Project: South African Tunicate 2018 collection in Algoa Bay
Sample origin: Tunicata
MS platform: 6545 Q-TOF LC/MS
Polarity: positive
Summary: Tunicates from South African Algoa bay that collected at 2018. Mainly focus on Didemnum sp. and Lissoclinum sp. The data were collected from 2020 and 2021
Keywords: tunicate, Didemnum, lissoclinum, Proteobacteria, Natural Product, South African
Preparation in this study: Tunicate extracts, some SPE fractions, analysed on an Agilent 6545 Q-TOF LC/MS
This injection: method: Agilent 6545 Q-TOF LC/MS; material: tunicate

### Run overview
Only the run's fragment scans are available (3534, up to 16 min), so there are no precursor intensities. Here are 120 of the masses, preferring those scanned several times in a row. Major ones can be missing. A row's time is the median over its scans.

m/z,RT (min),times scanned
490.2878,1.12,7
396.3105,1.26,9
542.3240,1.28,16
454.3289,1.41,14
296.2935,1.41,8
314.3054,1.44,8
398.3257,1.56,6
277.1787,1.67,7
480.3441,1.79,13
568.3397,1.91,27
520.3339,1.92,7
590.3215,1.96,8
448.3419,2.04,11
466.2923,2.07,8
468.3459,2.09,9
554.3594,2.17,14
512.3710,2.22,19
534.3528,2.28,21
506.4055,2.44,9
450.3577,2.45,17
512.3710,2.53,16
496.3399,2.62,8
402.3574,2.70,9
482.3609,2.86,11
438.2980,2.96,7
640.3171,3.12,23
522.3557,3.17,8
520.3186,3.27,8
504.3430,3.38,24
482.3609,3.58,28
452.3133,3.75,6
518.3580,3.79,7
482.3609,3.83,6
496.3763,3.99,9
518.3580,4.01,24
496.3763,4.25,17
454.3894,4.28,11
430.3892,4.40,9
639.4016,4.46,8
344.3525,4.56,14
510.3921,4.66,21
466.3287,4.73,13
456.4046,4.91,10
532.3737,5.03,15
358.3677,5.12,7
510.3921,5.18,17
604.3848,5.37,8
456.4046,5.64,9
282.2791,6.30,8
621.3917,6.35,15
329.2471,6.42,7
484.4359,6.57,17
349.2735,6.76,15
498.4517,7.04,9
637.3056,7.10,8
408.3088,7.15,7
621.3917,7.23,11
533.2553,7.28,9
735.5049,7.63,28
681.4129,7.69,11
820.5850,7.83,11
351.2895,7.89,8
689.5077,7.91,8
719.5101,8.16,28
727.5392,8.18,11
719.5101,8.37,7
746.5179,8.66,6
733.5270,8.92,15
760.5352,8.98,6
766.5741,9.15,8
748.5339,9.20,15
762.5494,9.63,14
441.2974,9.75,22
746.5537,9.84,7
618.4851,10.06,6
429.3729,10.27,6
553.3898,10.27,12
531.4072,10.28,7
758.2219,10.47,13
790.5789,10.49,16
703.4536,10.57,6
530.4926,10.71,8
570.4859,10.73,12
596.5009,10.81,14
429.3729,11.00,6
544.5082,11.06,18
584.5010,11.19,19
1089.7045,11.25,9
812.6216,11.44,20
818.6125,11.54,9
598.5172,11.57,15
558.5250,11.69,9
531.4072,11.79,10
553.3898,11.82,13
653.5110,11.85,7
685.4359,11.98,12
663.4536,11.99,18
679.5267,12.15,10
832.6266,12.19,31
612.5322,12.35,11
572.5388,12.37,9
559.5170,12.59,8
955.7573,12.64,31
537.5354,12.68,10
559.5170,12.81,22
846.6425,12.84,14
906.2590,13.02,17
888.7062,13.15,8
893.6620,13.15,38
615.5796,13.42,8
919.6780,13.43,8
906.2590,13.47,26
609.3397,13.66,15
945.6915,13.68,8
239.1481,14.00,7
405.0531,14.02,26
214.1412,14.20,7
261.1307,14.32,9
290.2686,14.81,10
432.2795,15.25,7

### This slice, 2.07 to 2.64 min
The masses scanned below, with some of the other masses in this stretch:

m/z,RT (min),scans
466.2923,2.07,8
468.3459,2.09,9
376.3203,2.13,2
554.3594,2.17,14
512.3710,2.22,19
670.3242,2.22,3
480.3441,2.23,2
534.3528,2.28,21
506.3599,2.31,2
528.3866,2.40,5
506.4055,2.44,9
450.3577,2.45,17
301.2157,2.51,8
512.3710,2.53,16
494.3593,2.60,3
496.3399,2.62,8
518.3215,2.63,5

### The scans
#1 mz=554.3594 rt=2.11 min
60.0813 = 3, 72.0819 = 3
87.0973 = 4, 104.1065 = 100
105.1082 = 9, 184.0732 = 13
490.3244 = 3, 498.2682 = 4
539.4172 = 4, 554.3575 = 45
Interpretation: Tentative composition C30H53NO6P+. This scan alone may not settle the call.
Peak assignments:
  104.1065: C5H14NO+
  184.0732: C5H15NO4P+
  554.3575: precursor

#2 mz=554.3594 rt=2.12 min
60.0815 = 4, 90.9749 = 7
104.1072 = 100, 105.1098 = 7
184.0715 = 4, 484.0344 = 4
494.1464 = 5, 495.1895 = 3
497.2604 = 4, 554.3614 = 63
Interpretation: Tentative composition C30H53NO6P+. This scan alone may not settle the call.
Peak assignments:
  104.1072: C5H14NO+
  554.3614: precursor

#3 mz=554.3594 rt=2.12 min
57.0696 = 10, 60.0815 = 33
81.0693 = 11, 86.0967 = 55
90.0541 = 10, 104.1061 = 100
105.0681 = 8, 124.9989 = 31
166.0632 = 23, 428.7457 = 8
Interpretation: Tentative composition C30H53NO6P+.
Peak assignments:
  57.0696: C4H9+
  60.0815: C3H10N+
  81.0693: C6H9+
  86.0967: C5H12N+
  90.0541: C3H8NO2+
  104.1061: C5H14NO+
  124.9989: C2H6O4P+
  166.0632: C5H13NO3P+

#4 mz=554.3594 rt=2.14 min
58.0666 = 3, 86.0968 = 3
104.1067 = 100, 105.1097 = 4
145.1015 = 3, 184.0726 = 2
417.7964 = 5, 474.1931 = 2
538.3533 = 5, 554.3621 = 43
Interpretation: A weak lead: LPC 22:4, C30H54NO7P, [M+H-H2O]+.
Peak assignments:
  104.1067: C5H14NO+
  554.3621: precursor

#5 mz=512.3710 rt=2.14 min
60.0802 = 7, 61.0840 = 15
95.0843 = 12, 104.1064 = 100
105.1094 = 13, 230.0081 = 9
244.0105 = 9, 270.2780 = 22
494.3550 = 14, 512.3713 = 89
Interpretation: C25H55NO7P+; most likely C25H54NO7P as [M+H]+. No structure assigned. Likely class: Glycerophospholipids.
Peak assignments:
  60.0802: C3H10N+
  95.0843: C7H11+
  104.1064: C5H14NO+
  270.2780: C17H36NO+
  512.3713: precursor

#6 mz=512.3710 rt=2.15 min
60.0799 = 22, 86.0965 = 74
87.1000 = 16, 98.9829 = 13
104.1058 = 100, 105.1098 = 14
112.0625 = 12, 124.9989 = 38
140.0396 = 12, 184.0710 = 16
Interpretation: C25H55NO7P+; most likely C25H54NO7P as [M+H]+. No structure assigned. Likely class: Glycerophospholipids.
Peak assignments:
  60.0799: C3H10N+
  86.0965: C5H12N+
  98.9829: H4O4P+
  104.1058: C5H14NO+
  124.9989: C2H6O4P+

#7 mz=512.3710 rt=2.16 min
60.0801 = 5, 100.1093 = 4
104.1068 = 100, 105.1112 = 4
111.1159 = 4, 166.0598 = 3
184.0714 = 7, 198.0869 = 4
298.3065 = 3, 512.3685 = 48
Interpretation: C25H55NO7P+; most likely C25H54NO7P as [M+H]+. No structure assigned.
Peak assignments:
  60.0801: C3H10N+
  104.1068: C5H14NO+
  111.1159: C8H15+
  512.3685: precursor
Possible structures for C25H54NO7P [M+H]+ (probability):
  1-O-(2-methoxyhexadecyl)-glycerol-3-phosphocholine, CCCCCCCCCCCCCCC(COCC(O)COP(=O)([O-])OCC[N+](C)(C)C)OC, p=0.43
  not listed, p=0.57

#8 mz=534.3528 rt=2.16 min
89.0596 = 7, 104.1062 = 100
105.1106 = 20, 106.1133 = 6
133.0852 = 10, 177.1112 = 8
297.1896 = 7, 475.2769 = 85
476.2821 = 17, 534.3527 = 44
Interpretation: Appears at about the same time as scan 5, and the two masses fit one molecule, C25H54NO7P, as [M+H]+ there and [M+Na]+ here. That would make the ion C25H54NNaO7P+.
Peak assignments:
  104.1062: C5H14NO+
  475.2769: C22H45NaO7P+
  534.3527: precursor

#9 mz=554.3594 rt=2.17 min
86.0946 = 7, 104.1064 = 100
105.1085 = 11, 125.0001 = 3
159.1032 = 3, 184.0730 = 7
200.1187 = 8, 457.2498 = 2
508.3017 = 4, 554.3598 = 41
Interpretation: Tentative composition C30H53NO6P+.
Peak assignments:
  104.1064: C5H14NO+
  184.0730: C5H15NO4P+
  554.3598: precursor

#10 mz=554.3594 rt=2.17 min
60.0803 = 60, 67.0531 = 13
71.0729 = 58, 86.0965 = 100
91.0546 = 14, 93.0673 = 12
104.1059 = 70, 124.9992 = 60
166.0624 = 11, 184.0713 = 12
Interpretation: Tentative composition C30H53NO6P+.
Peak assignments:
  60.0803: C3H10N+
  67.0531: C5H7+
  86.0965: C5H12N+
  91.0546: C7H7+
  104.1059: C5H14NO+
  124.9992: C2H6O4P+
  166.0624: C5H13NO3P+

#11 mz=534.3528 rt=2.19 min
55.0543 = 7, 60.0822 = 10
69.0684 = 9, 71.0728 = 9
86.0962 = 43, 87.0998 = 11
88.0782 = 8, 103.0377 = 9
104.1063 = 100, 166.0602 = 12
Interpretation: Comes out with scan 5, and together they fit one molecule, C25H54NO7P, as [M+H]+ there and [M+Na]+ here. That would make the ion C25H54NNaO7P+.
Peak assignments:
  55.0543: C4H7+
  86.0962: C5H12N+
  103.0377: C4H7O3+
  104.1063: C5H14NO+
Possible structures for C25H54NO7P [M+Na]+ (probability):
  1-O-(2-methoxyhexadecyl)-glycerol-3-phosphocholine, CCCCCCCCCCCCCCC(COCC(O)COP(=O)([O-])OCC[N+](C)(C)C)OC, p=0.48
  CCCCCCCCCCCCCCC(O)COCC(COP(=O)([O-])OCC[N+](C)(C)C)OC, p=0.05
  CCCCCCCCCCCCCCCC(C)(O)OCC(O)COP(=O)([O-])OCC[N+](C)(C)C, p=0.03
  not listed, p=0.44

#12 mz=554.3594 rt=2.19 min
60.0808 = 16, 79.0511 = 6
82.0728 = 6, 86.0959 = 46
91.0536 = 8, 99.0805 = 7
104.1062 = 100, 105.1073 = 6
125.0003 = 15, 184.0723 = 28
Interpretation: Tentative composition C30H53NO6P+. Likely class: Glycerophospholipids.
Peak assignments:
  60.0808: C3H10N+
  86.0959: C5H12N+
  91.0536: C7H7+
  99.0805: C6H11O+
  104.1062: C5H14NO+
  125.0003: C2H6O4P+
  184.0723: C5H15NO4P+

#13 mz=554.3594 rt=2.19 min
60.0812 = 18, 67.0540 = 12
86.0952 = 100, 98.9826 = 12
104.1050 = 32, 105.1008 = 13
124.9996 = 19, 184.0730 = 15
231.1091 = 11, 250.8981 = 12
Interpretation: Tentative composition C30H53NO6P+. Likely class: Glycerophospholipids. This scan alone may not settle the call.
Peak assignments:
  60.0812: C3H10N+
  67.0540: C5H7+
  86.0952: C5H12N+
  124.9996: C2H6O4P+
  184.0730: C5H15NO4P+

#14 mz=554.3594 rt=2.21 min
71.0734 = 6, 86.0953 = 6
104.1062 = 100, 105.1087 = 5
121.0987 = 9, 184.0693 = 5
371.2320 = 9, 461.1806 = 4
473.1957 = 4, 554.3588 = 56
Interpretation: Tentative composition C30H53NO6P+. This scan alone may not settle the call.
Peak assignments:
  86.0953: C5H12N+
  104.1062: C5H14NO+
  371.2320: C20H36O4P+
  554.3588: precursor

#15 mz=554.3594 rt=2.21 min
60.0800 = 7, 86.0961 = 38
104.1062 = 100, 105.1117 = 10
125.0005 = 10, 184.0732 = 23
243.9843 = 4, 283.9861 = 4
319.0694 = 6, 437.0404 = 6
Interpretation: Tentative composition C30H53NO6P+.
Peak assignments:
  60.0800: C3H10N+
  86.0961: C5H12N+
  104.1062: C5H14NO+
  184.0732: C5H15NO4P+

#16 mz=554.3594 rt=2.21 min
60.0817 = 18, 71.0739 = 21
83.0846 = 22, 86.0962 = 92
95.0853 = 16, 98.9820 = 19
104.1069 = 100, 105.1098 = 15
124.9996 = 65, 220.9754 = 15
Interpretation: Tentative composition C30H53NO6P+.
Peak assignments:
  83.0846: C6H11+
  86.0962: C5H12N+
  95.0853: C7H11+
  104.1069: C5H14NO+
  124.9996: C2H6O4P+

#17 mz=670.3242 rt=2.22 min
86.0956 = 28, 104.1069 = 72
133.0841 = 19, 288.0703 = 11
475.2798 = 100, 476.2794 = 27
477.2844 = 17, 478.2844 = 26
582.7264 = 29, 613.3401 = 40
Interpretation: Small ions: 104.1069 C5H14NO+, 86.0956 C5H12N+.

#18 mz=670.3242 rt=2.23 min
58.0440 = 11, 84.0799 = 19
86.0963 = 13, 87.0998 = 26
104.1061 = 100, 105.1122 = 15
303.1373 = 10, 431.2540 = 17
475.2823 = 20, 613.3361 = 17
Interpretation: Small ions: 104.1061 C5H14NO+, 86.0963 C5H12N+, 84.0799 C5H10N+.

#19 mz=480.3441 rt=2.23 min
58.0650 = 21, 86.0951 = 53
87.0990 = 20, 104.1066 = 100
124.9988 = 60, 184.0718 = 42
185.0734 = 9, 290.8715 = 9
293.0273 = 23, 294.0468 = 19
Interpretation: Probably LPC O-16:1, C24H50NO6P, as [M+H]+. This scan alone may not settle the call.
Peak assignments:
  58.0650: C3H8N+
  104.1066: C5H14NO+
  124.9988: C2H6O4P+
  184.0718: C5H15NO4P+

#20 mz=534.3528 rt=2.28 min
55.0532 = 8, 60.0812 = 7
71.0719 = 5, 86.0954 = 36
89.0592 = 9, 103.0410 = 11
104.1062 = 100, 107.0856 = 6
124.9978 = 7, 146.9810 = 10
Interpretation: Appears at about the same time as scan 5, and the two masses fit one molecule, C25H54NO7P, as [M+H]+ there and [M+Na]+ here. That would make the ion C25H54NNaO7P+.
Peak assignments:
  55.0532: C4H7+
  60.0812: C3H10N+
  86.0954: C5H12N+
  103.0410: C7H5N+•
  104.1062: C5H14NO+
  107.0856: C8H11+
  146.9810: C2H5NaO4P+
Possible structures for C25H54NO7P [M+Na]+ (probability):
  1-O-(2-methoxyhexadecyl)-glycerol-3-phosphocholine, CCCCCCCCCCCCCCC(COCC(O)COP(=O)([O-])OCC[N+](C)(C)C)OC, p=0.48
  CCCCCCCCCCCCCCC(O)COCC(COP(=O)([O-])OCC[N+](C)(C)C)OC, p=0.05
  CCCCCCCCCCCCCCCC(C)(O)OCC(O)COP(=O)([O-])OCC[N+](C)(C)C, p=0.03
  not listed, p=0.44

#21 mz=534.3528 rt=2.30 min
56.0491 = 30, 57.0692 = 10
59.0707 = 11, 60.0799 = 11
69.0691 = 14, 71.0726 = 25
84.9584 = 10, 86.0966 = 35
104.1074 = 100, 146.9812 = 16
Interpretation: Comes out with scan 5, and the two masses fit one molecule, C25H54NO7P, as [M+H]+ there and [M+Na]+ here. The ion is then C25H54NNaO7P+.
Peak assignments:
  56.0491: C3H6N+
  57.0692: C4H9+
  60.0799: C3H10N+
  69.0691: C5H9+
  86.0966: C5H12N+
  104.1074: C5H14NO+
  146.9812: C2H5NaO4P+
Possible structures for C25H54NO7P [M+Na]+ (probability):
  1-O-(2-methoxyhexadecyl)-glycerol-3-phosphocholine, CCCCCCCCCCCCCCC(COCC(O)COP(=O)([O-])OCC[N+](C)(C)C)OC, p=0.48
  CCCCCCCCCCCCCCC(O)COCC(COP(=O)([O-])OCC[N+](C)(C)C)OC, p=0.05
  CCCCCCCCCCCCCCCC(C)(O)OCC(O)COP(=O)([O-])OCC[N+](C)(C)C, p=0.03
  not listed, p=0.44

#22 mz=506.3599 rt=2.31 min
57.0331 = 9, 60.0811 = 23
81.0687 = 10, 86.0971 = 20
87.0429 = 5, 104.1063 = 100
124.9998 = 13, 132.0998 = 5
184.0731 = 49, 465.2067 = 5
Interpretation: Probably LPC O-18:2, C26H52NO6P, as [M+H]+.
Peak assignments:
  57.0331: C3H5O+
  60.0811: C3H10N+
  81.0687: C6H9+
  86.0971: C5H12N+
  87.0429: C4H7O2+
  104.1063: C5H14NO+
  124.9998: C2H6O4P+
  184.0731: C5H15NO4P+

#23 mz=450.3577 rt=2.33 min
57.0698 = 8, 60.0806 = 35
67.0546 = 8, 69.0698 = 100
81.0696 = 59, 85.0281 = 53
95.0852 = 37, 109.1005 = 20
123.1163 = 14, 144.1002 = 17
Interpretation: Composition C27H48NO4+; not identified further.
Peak assignments:
  57.0698: C4H9+
  60.0806: C3H10N+
  67.0546: C5H7+
  69.0698: C5H9+
  81.0696: C6H9+
  85.0281: C4H5O2+
  95.0852: C7H11+
  109.1005: C8H13+
  123.1163: C9H15+

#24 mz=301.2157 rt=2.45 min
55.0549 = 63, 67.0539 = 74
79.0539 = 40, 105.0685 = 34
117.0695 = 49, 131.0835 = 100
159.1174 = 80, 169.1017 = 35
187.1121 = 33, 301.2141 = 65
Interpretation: Composition C20H29O2+; not identified further.

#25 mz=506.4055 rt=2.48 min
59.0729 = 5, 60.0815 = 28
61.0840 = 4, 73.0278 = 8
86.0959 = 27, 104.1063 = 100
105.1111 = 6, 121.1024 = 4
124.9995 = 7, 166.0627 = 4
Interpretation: Candidate ion formulas, none certain: C27H56NO7+ 0.47. Small ions: 104.1063 C5H14NO+, 86.0959 C5H12N+, 73.0278 C3H5O2+.

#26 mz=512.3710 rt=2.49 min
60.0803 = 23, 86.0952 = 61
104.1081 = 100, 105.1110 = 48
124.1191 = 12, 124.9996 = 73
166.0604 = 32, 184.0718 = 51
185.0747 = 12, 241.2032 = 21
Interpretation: Composition C25H55NO7P+; not identified further. This ion alone may not settle the call.
Peak assignments:
  60.0803: C3H10N+
  86.0952: C5H12N+
  124.9996: C2H6O4P+
  184.0718: C5H15NO4P+

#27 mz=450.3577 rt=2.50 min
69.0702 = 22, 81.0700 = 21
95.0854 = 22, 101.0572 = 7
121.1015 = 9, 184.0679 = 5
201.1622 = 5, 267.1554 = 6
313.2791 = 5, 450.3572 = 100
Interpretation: Tentative composition C27H48NO4+.
Peak assignments:
  69.0702: C5H9+
  81.0700: C6H9+
  95.0854: C7H11+
  121.1015: C9H13+
  201.1622: C15H21+
  450.3572: precursor

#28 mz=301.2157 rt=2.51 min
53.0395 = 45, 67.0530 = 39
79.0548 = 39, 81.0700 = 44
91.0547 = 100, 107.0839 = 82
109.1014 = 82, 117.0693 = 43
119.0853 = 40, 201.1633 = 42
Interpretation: Composition C20H29O2+; not identified further.

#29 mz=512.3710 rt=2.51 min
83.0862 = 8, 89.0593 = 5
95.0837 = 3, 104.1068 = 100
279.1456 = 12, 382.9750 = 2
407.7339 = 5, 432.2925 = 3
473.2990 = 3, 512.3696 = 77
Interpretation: C25H55NO7P+; most likely C25H54NO7P as [M+H]+. No structure assigned. Likely class: Glycerophospholipids. This scan alone may not settle the call.
Peak assignments:
  83.0862: C6H11+
  104.1068: C5H14NO+
  512.3696: precursor
Possible structures for C25H54NO7P [M+H]+ (probability):
  1-O-(2-methoxyhexadecyl)-glycerol-3-phosphocholine, CCCCCCCCCCCCCCC(COCC(O)COP(=O)([O-])OCC[N+](C)(C)C)OC, p=0.20
  CCCCCCCCCCCCCCCC(C)(O)OCC(O)COP(=O)([O-])OCC[N+](C)(C)C, p=0.03
  not listed, p=0.77

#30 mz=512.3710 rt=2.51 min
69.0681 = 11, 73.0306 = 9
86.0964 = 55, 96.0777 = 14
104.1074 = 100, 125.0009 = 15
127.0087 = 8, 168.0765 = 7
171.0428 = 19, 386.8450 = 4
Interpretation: C25H55NO7P+; most likely C25H54NO7P as [M+H]+. No structure assigned. This scan alone may not settle the call.
Peak assignments:
  86.0964: C5H12N+
  104.1074: C5H14NO+
Possible structures for C25H54NO7P [M+H]+ (probability):
  1-O-(2-methoxyhexadecyl)-glycerol-3-phosphocholine, CCCCCCCCCCCCCCC(COCC(O)COP(=O)([O-])OCC[N+](C)(C)C)OC, p=0.20
  CCCCCCCCCCCCCCCC(C)(O)OCC(O)COP(=O)([O-])OCC[N+](C)(C)C, p=0.03
  not listed, p=0.77

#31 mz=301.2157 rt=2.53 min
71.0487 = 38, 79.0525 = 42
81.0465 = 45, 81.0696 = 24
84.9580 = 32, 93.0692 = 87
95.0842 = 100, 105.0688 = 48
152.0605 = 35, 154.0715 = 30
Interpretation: Composition C20H29O2+; not identified further.

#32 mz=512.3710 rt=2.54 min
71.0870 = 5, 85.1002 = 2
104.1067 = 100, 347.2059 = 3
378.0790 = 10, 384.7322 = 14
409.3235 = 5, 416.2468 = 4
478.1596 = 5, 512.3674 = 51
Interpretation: C25H55NO7P+; most likely C25H54NO7P as [M+H]+. No structure assigned.
Peak assignments:
  104.1067: C5H14NO+
  512.3674: precursor
Possible structures for C25H54NO7P [M+H]+ (probability):
  1-O-(2-methoxyhexadecyl)-glycerol-3-phosphocholine, CCCCCCCCCCCCCCC(COCC(O)COP(=O)([O-])OCC[N+](C)(C)C)OC, p=0.46
  CCCCCCCCCCCCCCCC(C)(O)OCC(O)COP(=O)([O-])OCC[N+](C)(C)C, p=0.10
  CCCCCCCCCCCCCCC(O)COCC(COP(=O)([O-])OCC[N+](C)(C)C)OC, p=0.04
  CCCCCCCCCCCCCCCCCOCC(COP(=O)([O-])OCC[N+](C)(C)C)OO, p=0.03
  not listed, p=0.37

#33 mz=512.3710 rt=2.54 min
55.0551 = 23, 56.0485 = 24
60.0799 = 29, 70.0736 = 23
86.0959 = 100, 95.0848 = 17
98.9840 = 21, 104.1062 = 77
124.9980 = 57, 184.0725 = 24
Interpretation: C25H55NO7P+; most likely C25H54NO7P as [M+H]+. No structure assigned. Likely class: Glycerophospholipids.
Peak assignments:
  56.0485: C3H6N+
  60.0799: C3H10N+
  86.0959: C5H12N+
  95.0848: C7H11+
  98.9840: H4O4P+
  104.1062: C5H14NO+
  184.0725: C5H15NO4P+

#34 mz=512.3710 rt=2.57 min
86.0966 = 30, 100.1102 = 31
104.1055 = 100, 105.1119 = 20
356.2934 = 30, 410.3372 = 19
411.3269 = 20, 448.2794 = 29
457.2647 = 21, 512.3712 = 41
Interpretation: Tentative composition C25H55NO7P+.

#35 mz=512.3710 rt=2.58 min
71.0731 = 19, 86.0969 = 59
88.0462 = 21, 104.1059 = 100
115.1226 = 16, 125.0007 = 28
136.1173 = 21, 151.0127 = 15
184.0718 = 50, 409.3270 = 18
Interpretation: C25H55NO7P+; most likely C25H54NO7P as [M+H]+. No structure assigned. This scan alone may not settle the call.
Peak assignments:
  86.0969: C5H12N+
  104.1059: C5H14NO+
  184.0718: C5H15NO4P+
Possible structures for C25H54NO7P [M+H]+ (probability):
  1-O-(2-methoxyhexadecyl)-glycerol-3-phosphocholine, CCCCCCCCCCCCCCC(COCC(O)COP(=O)([O-])OCC[N+](C)(C)C)OC, p=0.37
  CCCCCCCCCCCCCCCC(C)(O)OCC(O)COP(=O)([O-])OCC[N+](C)(C)C, p=0.23
  CCCCCCCCCCCCCCCCCOCC(COP(=O)([O-])OCC[N+](C)(C)C)OO, p=0.04
  CCCCCCCCCCCCCCC(O)COCC(COP(=O)([O-])OCC[N+](C)(C)C)OC, p=0.03
  not listed, p=0.33

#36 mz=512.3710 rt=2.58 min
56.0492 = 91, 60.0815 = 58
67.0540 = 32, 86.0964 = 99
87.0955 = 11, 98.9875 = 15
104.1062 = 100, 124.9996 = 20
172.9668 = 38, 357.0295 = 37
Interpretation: C25H55NO7P+; most likely C25H54NO7P as [M+H]+. No structure assigned.
Peak assignments:
  56.0492: C3H6N+
  60.0815: C3H10N+
  67.0540: C5H7+
  86.0964: C5H12N+
  104.1062: C5H14NO+
  124.9996: C2H6O4P+
Possible structures for C25H54NO7P [M+H]+ (probability):
  1-O-(2-methoxyhexadecyl)-glycerol-3-phosphocholine, CCCCCCCCCCCCCCC(COCC(O)COP(=O)([O-])OCC[N+](C)(C)C)OC, p=0.46
  CCCCCCCCCCCCCCCC(C)(O)OCC(O)COP(=O)([O-])OCC[N+](C)(C)C, p=0.28
  CCCCCCCCCCCCCCCCCOCC(COP(=O)([O-])OCC[N+](C)(C)C)OO, p=0.05
  CCCCCCCCCCCCCCC(O)COCC(COP(=O)([O-])OCC[N+](C)(C)C)OC, p=0.03
  not listed, p=0.18

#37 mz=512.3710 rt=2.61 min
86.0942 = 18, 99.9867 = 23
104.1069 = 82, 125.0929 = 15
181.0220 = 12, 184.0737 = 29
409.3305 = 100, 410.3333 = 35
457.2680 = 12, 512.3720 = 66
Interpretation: C25H55NO7P+; most likely C25H54NO7P as [M+H]+. No structure assigned.
Peak assignments:
  104.1069: C5H14NO+
  184.0737: C5H15NO4P+
  409.3305: C25H45O4+
  512.3720: precursor

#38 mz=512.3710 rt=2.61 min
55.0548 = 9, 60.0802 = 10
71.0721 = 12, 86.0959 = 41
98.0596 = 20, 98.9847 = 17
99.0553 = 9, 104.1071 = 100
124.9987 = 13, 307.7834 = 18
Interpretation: C25H55NO7P+; most likely C25H54NO7P as [M+H]+. No structure assigned. Likely class: Glycerophospholipids.
Peak assignments:
  55.0548: C4H7+
  60.0802: C3H10N+
  86.0959: C5H12N+
  98.0596: C5H8NO+
  98.9847: H4O4P+
  104.1071: C5H14NO+
  124.9987: C2H6O4P+
Possible structures for C25H54NO7P [M+H]+ (probability):
  1-O-(2-methoxyhexadecyl)-glycerol-3-phosphocholine, CCCCCCCCCCCCCCC(COCC(O)COP(=O)([O-])OCC[N+](C)(C)C)OC, p=0.22
  CCCCCCCCCCCCCCCC(C)(O)OCC(O)COP(=O)([O-])OCC[N+](C)(C)C, p=0.04
  not listed, p=0.74

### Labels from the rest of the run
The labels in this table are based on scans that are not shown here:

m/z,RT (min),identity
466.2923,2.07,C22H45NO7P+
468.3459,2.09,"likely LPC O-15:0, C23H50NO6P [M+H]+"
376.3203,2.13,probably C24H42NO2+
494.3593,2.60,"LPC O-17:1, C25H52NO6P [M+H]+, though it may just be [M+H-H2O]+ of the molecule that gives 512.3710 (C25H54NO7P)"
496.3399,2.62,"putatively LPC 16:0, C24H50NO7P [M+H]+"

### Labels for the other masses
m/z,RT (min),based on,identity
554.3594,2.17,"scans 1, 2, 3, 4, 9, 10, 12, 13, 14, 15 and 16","tentatively LPC 22:4, C30H54NO7P [M+H-H2O]+"
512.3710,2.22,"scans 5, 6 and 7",probably C25H54NO7P [M+H]+
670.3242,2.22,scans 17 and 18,unknown
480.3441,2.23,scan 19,"likely LPC O-16:1, C24H50NO6P [M+H]+"
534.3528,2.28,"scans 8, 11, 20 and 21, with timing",probably [M+Na]+ of the molecule that gives 512.3710 (C25H54NO7P)
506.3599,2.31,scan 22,"likely LPC O-18:2, C26H52NO6P [M+H]+"
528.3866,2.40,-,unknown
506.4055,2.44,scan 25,unknown
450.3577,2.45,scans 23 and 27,C27H48NO4+
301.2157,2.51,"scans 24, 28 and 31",probably C20H29O2+
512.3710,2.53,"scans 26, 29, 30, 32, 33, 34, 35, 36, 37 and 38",probably C25H54NO7P [M+H]+
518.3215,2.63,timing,probably [M+Na]+ of the molecule that gives 496.3399 (putatively LPC 16:0)

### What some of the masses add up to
- At 2.22 min, 2 masses probably come from one molecule, C25H54NO7P: 512.3710 [M+H]+ and 534.3528 [M+Na]+.
- At 2.62 min, 2 masses probably come from one molecule, putatively LPC 16:0 (C24H50NO7P): 496.3399 [M+H]+ and 518.3215 [M+Na]+.